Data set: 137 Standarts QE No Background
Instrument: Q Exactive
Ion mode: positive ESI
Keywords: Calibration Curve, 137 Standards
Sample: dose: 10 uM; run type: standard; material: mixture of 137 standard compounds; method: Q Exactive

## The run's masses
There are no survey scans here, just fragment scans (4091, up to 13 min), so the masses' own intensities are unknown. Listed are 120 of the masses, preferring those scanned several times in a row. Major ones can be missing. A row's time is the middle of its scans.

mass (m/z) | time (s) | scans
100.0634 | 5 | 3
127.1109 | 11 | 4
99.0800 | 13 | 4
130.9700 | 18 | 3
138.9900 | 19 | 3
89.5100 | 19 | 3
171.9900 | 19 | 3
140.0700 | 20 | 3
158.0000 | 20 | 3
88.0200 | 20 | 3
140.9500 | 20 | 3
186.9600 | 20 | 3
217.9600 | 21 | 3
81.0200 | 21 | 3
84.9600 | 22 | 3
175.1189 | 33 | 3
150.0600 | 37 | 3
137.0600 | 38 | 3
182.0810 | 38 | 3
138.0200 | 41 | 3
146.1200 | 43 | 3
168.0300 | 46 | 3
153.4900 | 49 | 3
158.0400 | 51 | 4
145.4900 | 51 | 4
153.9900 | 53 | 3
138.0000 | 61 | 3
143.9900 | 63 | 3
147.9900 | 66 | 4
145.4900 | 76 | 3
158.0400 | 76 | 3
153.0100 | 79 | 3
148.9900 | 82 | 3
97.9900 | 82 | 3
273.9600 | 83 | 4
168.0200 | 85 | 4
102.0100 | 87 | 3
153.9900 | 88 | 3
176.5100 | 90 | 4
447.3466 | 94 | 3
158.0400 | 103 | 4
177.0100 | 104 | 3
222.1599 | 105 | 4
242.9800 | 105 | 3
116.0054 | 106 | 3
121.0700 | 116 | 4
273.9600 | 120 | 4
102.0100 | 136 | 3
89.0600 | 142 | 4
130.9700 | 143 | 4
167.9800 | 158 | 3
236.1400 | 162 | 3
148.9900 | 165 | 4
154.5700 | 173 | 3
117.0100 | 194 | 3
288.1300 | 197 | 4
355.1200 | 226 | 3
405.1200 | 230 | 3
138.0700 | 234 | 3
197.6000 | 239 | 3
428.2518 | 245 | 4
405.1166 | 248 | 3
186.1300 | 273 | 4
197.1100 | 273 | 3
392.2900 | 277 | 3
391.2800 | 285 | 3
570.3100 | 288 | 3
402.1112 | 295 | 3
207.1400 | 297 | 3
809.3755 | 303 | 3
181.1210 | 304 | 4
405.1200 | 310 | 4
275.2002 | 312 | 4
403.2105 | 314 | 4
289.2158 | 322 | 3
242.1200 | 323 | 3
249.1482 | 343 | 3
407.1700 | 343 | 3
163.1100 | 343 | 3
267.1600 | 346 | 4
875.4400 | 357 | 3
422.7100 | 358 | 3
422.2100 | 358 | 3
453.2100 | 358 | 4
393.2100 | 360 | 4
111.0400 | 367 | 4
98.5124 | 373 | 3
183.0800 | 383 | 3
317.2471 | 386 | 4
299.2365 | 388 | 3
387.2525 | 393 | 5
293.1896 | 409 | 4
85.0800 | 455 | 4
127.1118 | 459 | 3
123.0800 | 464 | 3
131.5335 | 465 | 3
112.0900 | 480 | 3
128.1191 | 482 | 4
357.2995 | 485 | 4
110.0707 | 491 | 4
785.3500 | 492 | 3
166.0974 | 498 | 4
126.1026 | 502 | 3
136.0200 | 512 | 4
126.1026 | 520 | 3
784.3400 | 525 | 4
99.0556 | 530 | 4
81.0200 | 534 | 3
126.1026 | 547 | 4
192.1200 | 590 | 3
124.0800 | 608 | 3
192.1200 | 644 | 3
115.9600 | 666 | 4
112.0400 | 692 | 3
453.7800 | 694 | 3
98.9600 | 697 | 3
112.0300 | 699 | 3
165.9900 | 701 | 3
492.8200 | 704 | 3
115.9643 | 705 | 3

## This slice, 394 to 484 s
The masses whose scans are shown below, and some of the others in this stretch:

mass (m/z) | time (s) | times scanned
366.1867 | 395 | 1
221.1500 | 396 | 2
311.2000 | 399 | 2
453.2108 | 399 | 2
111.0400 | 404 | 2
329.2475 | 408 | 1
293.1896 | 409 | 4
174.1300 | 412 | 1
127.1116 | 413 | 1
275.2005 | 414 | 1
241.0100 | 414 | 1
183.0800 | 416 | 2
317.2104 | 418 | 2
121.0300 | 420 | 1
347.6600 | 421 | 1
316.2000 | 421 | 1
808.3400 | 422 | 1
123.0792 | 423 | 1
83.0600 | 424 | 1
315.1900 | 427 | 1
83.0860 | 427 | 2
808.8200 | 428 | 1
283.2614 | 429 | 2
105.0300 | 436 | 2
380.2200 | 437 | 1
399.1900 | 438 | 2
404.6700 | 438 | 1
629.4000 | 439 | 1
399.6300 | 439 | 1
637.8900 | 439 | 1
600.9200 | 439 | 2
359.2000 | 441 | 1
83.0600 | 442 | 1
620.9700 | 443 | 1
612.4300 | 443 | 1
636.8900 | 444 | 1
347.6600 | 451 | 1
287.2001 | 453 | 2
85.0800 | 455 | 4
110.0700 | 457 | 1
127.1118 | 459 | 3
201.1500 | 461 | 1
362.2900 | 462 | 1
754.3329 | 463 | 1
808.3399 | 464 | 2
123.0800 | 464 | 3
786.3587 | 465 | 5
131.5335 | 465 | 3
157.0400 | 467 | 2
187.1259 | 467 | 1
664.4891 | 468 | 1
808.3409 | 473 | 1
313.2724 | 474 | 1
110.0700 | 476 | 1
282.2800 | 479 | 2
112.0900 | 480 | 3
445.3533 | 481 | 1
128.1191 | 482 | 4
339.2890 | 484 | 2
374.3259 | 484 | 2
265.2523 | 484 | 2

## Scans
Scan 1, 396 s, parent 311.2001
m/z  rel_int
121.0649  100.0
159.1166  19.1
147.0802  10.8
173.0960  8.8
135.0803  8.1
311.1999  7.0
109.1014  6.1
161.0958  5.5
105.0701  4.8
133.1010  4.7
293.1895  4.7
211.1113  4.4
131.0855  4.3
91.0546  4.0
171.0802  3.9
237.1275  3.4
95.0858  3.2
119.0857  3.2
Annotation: Level 2: 17alpha-Ethinylestradiol-3-methylether | C21H26O2 | [M+H]+ | C#CC1(O)CCC2C3CCc4cc(OC)ccc4C3CCC21C. (Steroids and steroid derivatives).
Annotated peaks: 91.0546 C7H7+ benzyl/tropylium | 95.0858 C7H11+ | 105.0701 C8H9+ | 109.1014 C8H13+ | 119.0857 C9H11+ loss of C12H16O2 | 121.0649 C8H9O+ loss of C13H18O | 131.0855 C10H11+ loss of C11H16O2 | 133.1010 C10H13+ loss of C11H14O2 | 135.0803 C9H11O+ loss of C12H16O | 147.0802 C10H11O+ loss of C11H16O | 159.1166 C12H15+ loss of C9H12O2 | 161.0958 C11H13O+ loss of C10H14O | 171.0802 C12H11O+ loss of C9H16O | 173.0960 C12H13O+ loss of C9H14O | 211.1113 C15H15O+ loss of C6H12O | 237.1275 C17H17O+ loss of C4H10O | 293.1895 C21H25O+ loss of H2O | 311.1999 C21H27O2+ precursor

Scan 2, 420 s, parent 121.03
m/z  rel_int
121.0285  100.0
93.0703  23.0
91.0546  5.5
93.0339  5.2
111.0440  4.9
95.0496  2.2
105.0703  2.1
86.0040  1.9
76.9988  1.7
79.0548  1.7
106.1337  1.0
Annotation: Low-mass fragments fit 93.0339 C6H5O+. Formula: undetermined. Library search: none.

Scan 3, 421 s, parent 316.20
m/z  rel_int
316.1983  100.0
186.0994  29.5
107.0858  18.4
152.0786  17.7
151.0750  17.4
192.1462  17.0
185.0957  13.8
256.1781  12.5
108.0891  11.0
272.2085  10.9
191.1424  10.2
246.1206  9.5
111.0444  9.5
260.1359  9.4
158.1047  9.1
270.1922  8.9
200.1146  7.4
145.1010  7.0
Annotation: Ion formula probably C20H27O3+. The selected precursor is its M+1 isotope peak.

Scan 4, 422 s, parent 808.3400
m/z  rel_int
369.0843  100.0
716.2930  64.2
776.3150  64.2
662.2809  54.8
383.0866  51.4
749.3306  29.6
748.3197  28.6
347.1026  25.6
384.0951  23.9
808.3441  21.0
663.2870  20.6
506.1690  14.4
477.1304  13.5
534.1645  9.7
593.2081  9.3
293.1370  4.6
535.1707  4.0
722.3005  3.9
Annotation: C43H51N3O11, seen as [M+Na]+. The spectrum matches Rifaximin, COC1C=COC2(C)Oc3c(C)c(O)c4c(O)c(c5c(nc6cc(C)ccn65)c4c3C2=O)NC(=O)C(C)=CC=CC(C)C(O)C(C)C(O)C(C)C(OC(C)=O)C1C (MSI level 2). Class: Macrolactams.
Annotated peaks: 369.0843 C20H14N2NaO4+ | 384.0951 C20H15N3NaO4+ | 748.3197 C41H47N3NaO9+ loss of C2H4O2 | 776.3150 C42H47N3NaO10+ loss of CH4O | 808.3441 C43H51N3NaO11+ precursor

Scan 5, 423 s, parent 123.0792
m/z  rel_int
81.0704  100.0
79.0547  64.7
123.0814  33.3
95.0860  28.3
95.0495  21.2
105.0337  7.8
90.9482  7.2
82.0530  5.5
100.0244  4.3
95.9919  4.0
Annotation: Low-mass fragments fit 95.0860 C7H11+, 95.0495 C6H7O+, 81.0704 C6H9+, 79.0547 C6H7+. Formula: undetermined. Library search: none.

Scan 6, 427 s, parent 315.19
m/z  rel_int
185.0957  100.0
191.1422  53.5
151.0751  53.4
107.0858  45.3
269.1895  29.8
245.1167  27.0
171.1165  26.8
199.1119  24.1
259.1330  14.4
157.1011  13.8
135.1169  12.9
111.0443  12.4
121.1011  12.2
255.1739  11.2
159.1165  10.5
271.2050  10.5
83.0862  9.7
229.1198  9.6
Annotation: Low-mass fragments fit 171.1165 C13H15+, 159.1165 C12H15+, 157.1011 C12H13+, 135.1169 C10H15+, 121.1011 C9H13+, 111.0443 C6H7O2+, 107.0858 C8H11+, 83.0862 C6H11+. Formula: undetermined. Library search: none.

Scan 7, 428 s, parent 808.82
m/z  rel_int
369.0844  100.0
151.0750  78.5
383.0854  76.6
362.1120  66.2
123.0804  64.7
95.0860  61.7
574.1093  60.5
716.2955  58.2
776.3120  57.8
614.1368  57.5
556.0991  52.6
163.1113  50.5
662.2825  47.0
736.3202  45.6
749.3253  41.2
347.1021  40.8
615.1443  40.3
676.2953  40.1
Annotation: Low-mass fragments fit 123.0804 C8H11O+, 95.0860 C7H11+. Formula: undetermined. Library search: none.

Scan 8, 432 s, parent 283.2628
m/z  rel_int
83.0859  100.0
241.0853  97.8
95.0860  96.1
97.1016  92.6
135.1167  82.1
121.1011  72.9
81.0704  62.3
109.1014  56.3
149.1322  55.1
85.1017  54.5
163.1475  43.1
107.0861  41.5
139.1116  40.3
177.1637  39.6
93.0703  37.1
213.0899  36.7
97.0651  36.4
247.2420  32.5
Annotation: Low-mass fragments fit 139.1116 C9H15O+, 109.1014 C8H13+, 97.1016 C7H13+, 97.0651 C6H9O+, 95.0860 C7H11+, 85.1017 C6H13+, 83.0859 C6H11+, 81.0704 C6H9+. Formula: undetermined. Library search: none.

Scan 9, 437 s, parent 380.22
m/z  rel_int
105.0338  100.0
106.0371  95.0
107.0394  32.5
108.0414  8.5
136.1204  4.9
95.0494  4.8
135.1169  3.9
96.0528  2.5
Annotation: Formula: undetermined. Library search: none.

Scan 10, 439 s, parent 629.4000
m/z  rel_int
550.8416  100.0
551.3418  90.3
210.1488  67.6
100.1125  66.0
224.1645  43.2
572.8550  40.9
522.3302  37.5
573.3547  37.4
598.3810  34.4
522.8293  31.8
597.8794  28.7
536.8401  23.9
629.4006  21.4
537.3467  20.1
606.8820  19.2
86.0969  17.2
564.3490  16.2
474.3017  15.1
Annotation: Low-mass fragments fit 100.1125 C6H14N+, 86.0969 C5H12N+. Formula: undetermined. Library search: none.

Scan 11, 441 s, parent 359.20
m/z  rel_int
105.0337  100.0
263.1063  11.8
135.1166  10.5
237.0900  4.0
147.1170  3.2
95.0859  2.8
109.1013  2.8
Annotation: Level 2: estradiol benzoate | C25H28O3 | [M+H-H2O]+ | CC12CCC3c4ccc(OC(=O)c5ccccc5)cc4CCC3C1CCC2O. Compound class: Lipids and lipid-like molecules / Steroids and steroid derivatives.
Annotated peaks: 95.0859 C7H11+ | 105.0337 C7H5O+ benzoyl | 109.1013 C8H13+ | 135.1166 C10H15+ | 147.1170 C11H15+ | 237.0900 C16H13O2+ loss of C9H14 | 263.1063 C18H15O2+ loss of C7H12

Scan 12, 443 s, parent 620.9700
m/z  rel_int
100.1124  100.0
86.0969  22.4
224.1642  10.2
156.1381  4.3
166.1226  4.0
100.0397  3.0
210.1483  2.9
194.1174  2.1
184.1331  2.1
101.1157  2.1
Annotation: Low-mass fragments fit 100.1124 C6H14N+, 86.0969 C5H12N+. Formula: undetermined. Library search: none.

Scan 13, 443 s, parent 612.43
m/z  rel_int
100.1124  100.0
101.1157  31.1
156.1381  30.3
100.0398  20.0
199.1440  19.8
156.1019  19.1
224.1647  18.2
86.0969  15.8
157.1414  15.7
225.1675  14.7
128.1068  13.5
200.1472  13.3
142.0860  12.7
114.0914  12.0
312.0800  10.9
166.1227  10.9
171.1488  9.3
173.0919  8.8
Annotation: Low-mass fragments fit 173.0919 C7H13N2O3+, 166.1227 C10H16NO+, 156.1019 C8H14NO2+, 114.0914 C6H12NO+, 100.1124 C6H14N+, 100.0398 C4H6NO2+, 86.0969 C5H12N+. Formula: undetermined. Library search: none.

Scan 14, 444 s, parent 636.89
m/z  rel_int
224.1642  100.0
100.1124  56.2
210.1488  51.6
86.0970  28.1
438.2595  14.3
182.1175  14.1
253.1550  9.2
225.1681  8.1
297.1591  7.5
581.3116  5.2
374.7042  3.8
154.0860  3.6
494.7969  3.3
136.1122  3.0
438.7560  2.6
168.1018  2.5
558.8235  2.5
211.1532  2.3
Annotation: Low-mass fragments fit 100.1124 C6H14N+, 86.0970 C5H12N+. Formula: undetermined. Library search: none.

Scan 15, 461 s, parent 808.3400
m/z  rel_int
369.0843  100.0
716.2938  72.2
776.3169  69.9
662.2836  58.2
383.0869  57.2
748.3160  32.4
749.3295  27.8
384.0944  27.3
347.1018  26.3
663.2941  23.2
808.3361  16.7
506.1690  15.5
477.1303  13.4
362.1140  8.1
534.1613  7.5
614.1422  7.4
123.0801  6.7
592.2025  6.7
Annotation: Putatively Rifaximin (C43H51N3O11, [M+Na]+): COC1C=COC2(C)Oc3c(C)c(O)c4c(O)c(c5c(nc6cc(C)ccn65)c4c3C2=O)NC(=O)C(C)=CC=CC(C)C(O)C(C)C(O)C(C)C(OC(C)=O)C1C. Belongs to Phenylpropanoids and polyketides / Macrolactams.
Annotated peaks: 369.0843 C20H14N2NaO4+ | 662.2836 C37H41N3NaO7+ loss of C6H10O4 | 776.3169 C42H47N3NaO10+ loss of CH4O | 808.3361 C43H51N3NaO11+ precursor

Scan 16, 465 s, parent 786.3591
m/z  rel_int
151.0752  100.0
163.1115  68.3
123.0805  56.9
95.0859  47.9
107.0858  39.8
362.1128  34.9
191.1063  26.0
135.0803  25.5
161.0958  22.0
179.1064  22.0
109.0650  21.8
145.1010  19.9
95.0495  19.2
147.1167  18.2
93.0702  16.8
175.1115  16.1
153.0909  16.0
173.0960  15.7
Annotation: Level 2: Rifaximin | C43H51N3O11 | [M+H]+ | COC1C=COC2(C)Oc3c(C)c(O)c4c(O)c(c5c(nc6cc(C)ccn65)c4c3C2=O)NC(=O)C(C)=CC=CC(C)C(O)C(C)C(O)C(C)C(OC(C)=O)C1C. Compound class: Phenylpropanoids and polyketides > Macrolactams.
Annotated peaks: 93.0702 C7H9+ | 95.0495 C6H7O+ | 95.0859 C7H11+ | 107.0858 C8H11+ | 109.0650 C7H9O+ | 123.0805 C8H11O+ | 135.0803 C9H11O+ | 145.1010 C11H13+ | 147.1167 C11H15+ | 151.0752 C9H11O2+ | 153.0909 C9H13O2+ | 161.0958 C11H13O+ | 163.1115 C11H15O+ | 173.0960 C12H13O+ | 175.1115 C12H15O+ | 179.1064 C11H15O2+ | 191.1063 C12H15O2+ | 362.1128 C20H16N3O4+

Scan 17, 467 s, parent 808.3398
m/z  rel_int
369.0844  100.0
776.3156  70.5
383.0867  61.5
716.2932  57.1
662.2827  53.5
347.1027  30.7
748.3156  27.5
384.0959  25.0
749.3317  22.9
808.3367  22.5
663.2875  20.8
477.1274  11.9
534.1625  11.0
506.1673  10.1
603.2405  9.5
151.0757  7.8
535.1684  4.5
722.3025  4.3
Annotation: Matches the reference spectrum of Rifaximin. Formula C43H51N3O11, ion [M+Na]+, structure COC1C=COC2(C)Oc3c(C)c(O)c4c(O)c(c5c(nc6cc(C)ccn65)c4c3C2=O)NC(=O)C(C)=CC=CC(C)C(O)C(C)C(O)C(C)C(OC(C)=O)C1C. Compound class: Phenylpropanoids and polyketides / Macrolactams.
Annotated peaks: 369.0844 C20H14N2NaO4+ | 534.1625 C29H25N3NaO6+ | 662.2827 C37H41N3NaO7+ loss of C6H10O4 | 722.3025 C39H45N3NaO9+ loss of C4H6O2 | 776.3156 C42H47N3NaO10+ loss of CH4O | 808.3367 C43H51N3NaO11+ precursor

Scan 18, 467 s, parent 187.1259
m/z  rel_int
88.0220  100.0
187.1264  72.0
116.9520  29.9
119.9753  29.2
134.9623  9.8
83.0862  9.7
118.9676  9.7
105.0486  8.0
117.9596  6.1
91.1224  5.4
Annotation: Low-mass fragments fit 83.0862 C6H11+. Formula: undetermined. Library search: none.

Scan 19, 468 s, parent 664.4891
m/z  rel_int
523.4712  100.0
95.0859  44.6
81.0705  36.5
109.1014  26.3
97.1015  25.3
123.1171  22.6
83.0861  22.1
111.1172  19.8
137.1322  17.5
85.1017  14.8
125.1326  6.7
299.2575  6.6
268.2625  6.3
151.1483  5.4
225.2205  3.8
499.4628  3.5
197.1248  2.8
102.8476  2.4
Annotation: Fragments are those of a phosphatidylethanolamine. Mass fits PE 30:0, C35H70NO8P, as [M+H]+. Sum composition; the individual chains are not resolved.
Annotated peaks: 81.0705 C6H9+ | 83.0861 C6H11+ | 85.1017 C6H13+ | 95.0859 C7H11+ | 97.1015 C7H13+ | 109.1014 C8H13+ | 111.1172 C8H15+ | 123.1171 C9H15+ | 125.1326 C9H17+ | 137.1322 C10H17+ | 151.1483 C11H19+ | 268.2625 C17H34NO+ | 299.2575 C18H35O3+ | 523.4712 C33H63O4+ loss of C2H8NO4P

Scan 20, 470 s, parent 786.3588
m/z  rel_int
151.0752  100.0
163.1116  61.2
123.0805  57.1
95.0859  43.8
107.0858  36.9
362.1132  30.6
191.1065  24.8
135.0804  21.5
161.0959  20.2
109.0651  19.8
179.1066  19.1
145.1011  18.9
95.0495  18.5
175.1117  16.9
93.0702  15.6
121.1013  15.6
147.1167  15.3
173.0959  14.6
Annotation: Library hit: Rifaximin; C43H51N3O11; [M+H]+; COC1C=COC2(C)Oc3c(C)c(O)c4c(O)c(c5c(nc6cc(C)ccn65)c4c3C2=O)NC(=O)C(C)=CC=CC(C)C(O)C(C)C(O)C(C)C(OC(C)=O)C1C. (Macrolactams).
Annotated peaks: 93.0702 C7H9+ | 95.0495 C6H7O+ | 95.0859 C7H11+ | 107.0858 C8H11+ | 109.0651 C7H9O+ | 121.1013 C9H13+ | 123.0805 C8H11O+ | 135.0804 C9H11O+ | 145.1011 C11H13+ | 147.1167 C11H15+ | 151.0752 C9H11O2+ | 161.0959 C11H13O+ | 163.1116 C11H15O+ | 173.0959 C12H13O+ | 175.1117 C12H15O+ | 179.1066 C11H15O2+ | 191.1065 C12H15O2+ | 362.1132 C20H16N3O4+

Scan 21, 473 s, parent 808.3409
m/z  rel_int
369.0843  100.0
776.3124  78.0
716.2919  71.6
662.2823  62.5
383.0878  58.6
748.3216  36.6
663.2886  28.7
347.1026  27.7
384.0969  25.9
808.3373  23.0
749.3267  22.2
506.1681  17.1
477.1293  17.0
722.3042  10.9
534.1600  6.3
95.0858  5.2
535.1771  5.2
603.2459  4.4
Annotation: Level 2: Rifaximin | C43H51N3O11 | [M+Na]+ | C1(C)C(O)C(C)C=CC=C(C)C(=O)Nc2c(O)c3c(O)c(C)c4c(c3c3nc5cc(C)ccn5c23)C(=O)C(C)(OC=CC(OC)C(C)C(OC(C)=O)C(C)C1O)O4 No standard was run, so an isomer is possible. (Phenylpropanoids and polyketides / Macrolactams).
Annotated peaks: 369.0843 C20H14N2NaO4+ | 662.2823 C37H41N3NaO7+ loss of C6H10O4 | 716.2919 C40H43N3NaO8+ loss of C3H8O3 | 776.3124 C42H47N3NaO10+ loss of CH4O | 808.3373 C43H51N3NaO11+ precursor

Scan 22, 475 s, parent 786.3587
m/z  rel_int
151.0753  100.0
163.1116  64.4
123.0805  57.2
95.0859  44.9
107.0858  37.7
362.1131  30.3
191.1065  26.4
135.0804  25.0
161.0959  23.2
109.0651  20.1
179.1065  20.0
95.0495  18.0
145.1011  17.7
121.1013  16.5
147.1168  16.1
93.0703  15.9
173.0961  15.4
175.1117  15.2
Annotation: C43H51N3O11, seen as [M+H]+. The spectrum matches Rifaximin, c12nc3cc(C)ccn3c1c1c(O)c3c(O)c(C)c4c(c32)C(=O)C(C)(OC=CC(OC)C(C)C(OC(C)=O)C(C)C(O)C(C)C(O)C(C)C=CC=C(C)C(=O)N1)O4 (MSI level 2). Compound class: Phenylpropanoids and polyketides / Macrolactams.
Annotated peaks: 93.0703 C7H9+ | 95.0495 C6H7O+ | 95.0859 C7H11+ | 107.0858 C8H11+ | 109.0651 C7H9O+ | 121.1013 C9H13+ | 123.0805 C8H11O+ | 135.0804 C9H11O+ | 145.1011 C11H13+ | 147.1168 C11H15+ | 151.0753 C9H11O2+ | 161.0959 C11H13O+ | 163.1116 C11H15O+ | 173.0961 C12H13O+ | 175.1117 C12H15O+ | 179.1065 C11H15O2+ | 191.1065 C12H15O2+ | 362.1131 C20H16N3O4+

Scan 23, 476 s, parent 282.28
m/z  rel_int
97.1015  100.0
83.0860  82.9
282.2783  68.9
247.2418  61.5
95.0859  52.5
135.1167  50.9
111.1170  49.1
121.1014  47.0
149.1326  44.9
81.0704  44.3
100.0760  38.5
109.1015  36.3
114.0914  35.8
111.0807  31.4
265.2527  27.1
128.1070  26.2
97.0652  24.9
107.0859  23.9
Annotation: [M+H]+ of FA 18:1 amide, C18H35NO; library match, given at the level the spectrum supports. Belongs to fatty acid amide.
Annotated peaks: 81.0704 C6H9+ | 83.0860 C6H11+ loss of C12H25NO | 95.0859 C7H11+ loss of C11H25NO | 97.0652 C6H9O+ loss of C12H27N | 97.1015 C7H13+ loss of C11H23NO | 100.0760 C5H10NO+ loss of C13H26 | 107.0859 C8H11+ | 109.1015 C8H13+ loss of C10H23NO | 111.0807 C7H11O+ loss of C11H25N | 111.1170 C8H15+ loss of C10H21NO | 114.0914 C6H12NO+ loss of C12H24 | 121.1014 C9H13+ | 128.1070 C7H14NO+ loss of C11H22 | 135.1167 C10H15+ | 149.1326 C11H17+ | 247.2418 C18H31+ loss of H2O + NH3 | 265.2527 C18H33O+ loss of NH3 | 282.2783 C18H36NO+ precursor

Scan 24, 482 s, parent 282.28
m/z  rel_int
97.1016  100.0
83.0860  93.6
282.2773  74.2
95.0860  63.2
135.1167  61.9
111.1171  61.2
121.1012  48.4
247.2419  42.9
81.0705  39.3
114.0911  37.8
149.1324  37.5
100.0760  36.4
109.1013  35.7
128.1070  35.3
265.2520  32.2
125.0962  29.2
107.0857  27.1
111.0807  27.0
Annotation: FA 18:1 amide, C18H35NO, [M+H]+ (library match). Double-bond position and branching are not determined. (fatty acid amide).
Annotated peaks: 81.0705 C6H9+ | 83.0860 C6H11+ loss of C12H25NO | 95.0860 C7H11+ loss of C11H25NO | 97.1016 C7H13+ loss of C11H23NO | 100.0760 C5H10NO+ loss of C13H26 | 107.0857 C8H11+ | 109.1013 C8H13+ loss of C10H23NO | 111.1171 C8H15+ loss of C10H21NO | 114.0911 C6H12NO+ loss of C12H24 | 121.1012 C9H13+ | 125.0962 C8H13O+ loss of C10H23N | 128.1070 C7H14NO+ loss of C11H22 | 135.1167 C10H15+ | 149.1324 C11H17+ | 247.2419 C18H31+ loss of H2O + NH3 | 265.2520 C18H33O+ loss of NH3 | 282.2773 C18H36NO+ precursor

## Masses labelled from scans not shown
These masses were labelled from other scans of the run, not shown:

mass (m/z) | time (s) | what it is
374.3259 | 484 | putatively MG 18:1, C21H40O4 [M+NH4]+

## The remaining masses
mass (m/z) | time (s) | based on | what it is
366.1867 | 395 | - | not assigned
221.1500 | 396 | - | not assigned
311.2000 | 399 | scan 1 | putatively 17alpha-Ethinylestradiol-3-methylether, C21H26O2 [M+H]+
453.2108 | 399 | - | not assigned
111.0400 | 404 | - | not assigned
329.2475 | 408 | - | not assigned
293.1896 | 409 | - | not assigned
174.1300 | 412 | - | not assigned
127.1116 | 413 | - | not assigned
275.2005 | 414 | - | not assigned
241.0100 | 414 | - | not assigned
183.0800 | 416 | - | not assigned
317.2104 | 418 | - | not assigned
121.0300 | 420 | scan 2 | not assigned
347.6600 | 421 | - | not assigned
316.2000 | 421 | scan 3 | perhaps an isotope peak of C20H27O3+
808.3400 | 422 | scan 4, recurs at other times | putatively Rifaximin, C43H51N3O11 [M+Na]+ (perhaps background, or a peak's tail)
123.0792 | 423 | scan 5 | not assigned
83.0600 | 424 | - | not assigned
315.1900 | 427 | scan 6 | not assigned
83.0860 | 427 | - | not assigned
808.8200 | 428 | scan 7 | not assigned
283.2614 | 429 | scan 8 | not assigned
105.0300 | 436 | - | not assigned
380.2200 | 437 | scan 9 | not assigned
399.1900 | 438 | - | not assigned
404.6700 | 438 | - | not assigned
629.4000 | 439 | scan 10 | not assigned
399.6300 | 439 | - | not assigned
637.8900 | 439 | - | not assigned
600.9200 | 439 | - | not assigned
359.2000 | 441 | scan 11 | putatively estradiol benzoate, C25H28O3 [M+H-H2O]+
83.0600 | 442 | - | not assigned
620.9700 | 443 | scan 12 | not assigned
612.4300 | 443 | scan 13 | not assigned
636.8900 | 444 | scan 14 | not assigned
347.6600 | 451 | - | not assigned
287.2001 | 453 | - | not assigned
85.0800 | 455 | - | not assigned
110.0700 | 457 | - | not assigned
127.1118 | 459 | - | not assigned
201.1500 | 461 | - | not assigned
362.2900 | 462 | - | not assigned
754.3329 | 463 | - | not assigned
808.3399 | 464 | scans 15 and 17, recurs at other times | putatively Rifaximin, C43H51N3O11 [M+Na]+ (perhaps background, or a peak's tail)
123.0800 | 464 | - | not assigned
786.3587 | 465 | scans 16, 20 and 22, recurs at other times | putatively Rifaximin, C43H51N3O11 [M+H]+ (perhaps background, or a peak's tail)
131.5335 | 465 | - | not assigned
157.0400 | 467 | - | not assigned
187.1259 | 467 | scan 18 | not assigned
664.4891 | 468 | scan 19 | PE 30:0, C35H70NO8P [M+H]+
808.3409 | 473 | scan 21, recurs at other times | putatively Rifaximin, C43H51N3O11 [M+Na]+ (perhaps background, or a peak's tail)
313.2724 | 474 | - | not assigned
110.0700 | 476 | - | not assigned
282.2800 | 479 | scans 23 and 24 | putatively FA 18:1 amide, C18H35NO [M+H]+, usually a lab contaminant
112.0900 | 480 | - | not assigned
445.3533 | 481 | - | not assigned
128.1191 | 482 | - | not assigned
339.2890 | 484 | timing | probably [M+H-H2O]+ of the molecule that gives 374.3259 (putatively MG 18:1)
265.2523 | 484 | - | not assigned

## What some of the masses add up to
- At 484 s, 2 masses probably come from one molecule, putatively MG 18:1 (C21H40O4): 374.3259 [M+NH4]+ and 339.2890 [M+H-H2O]+.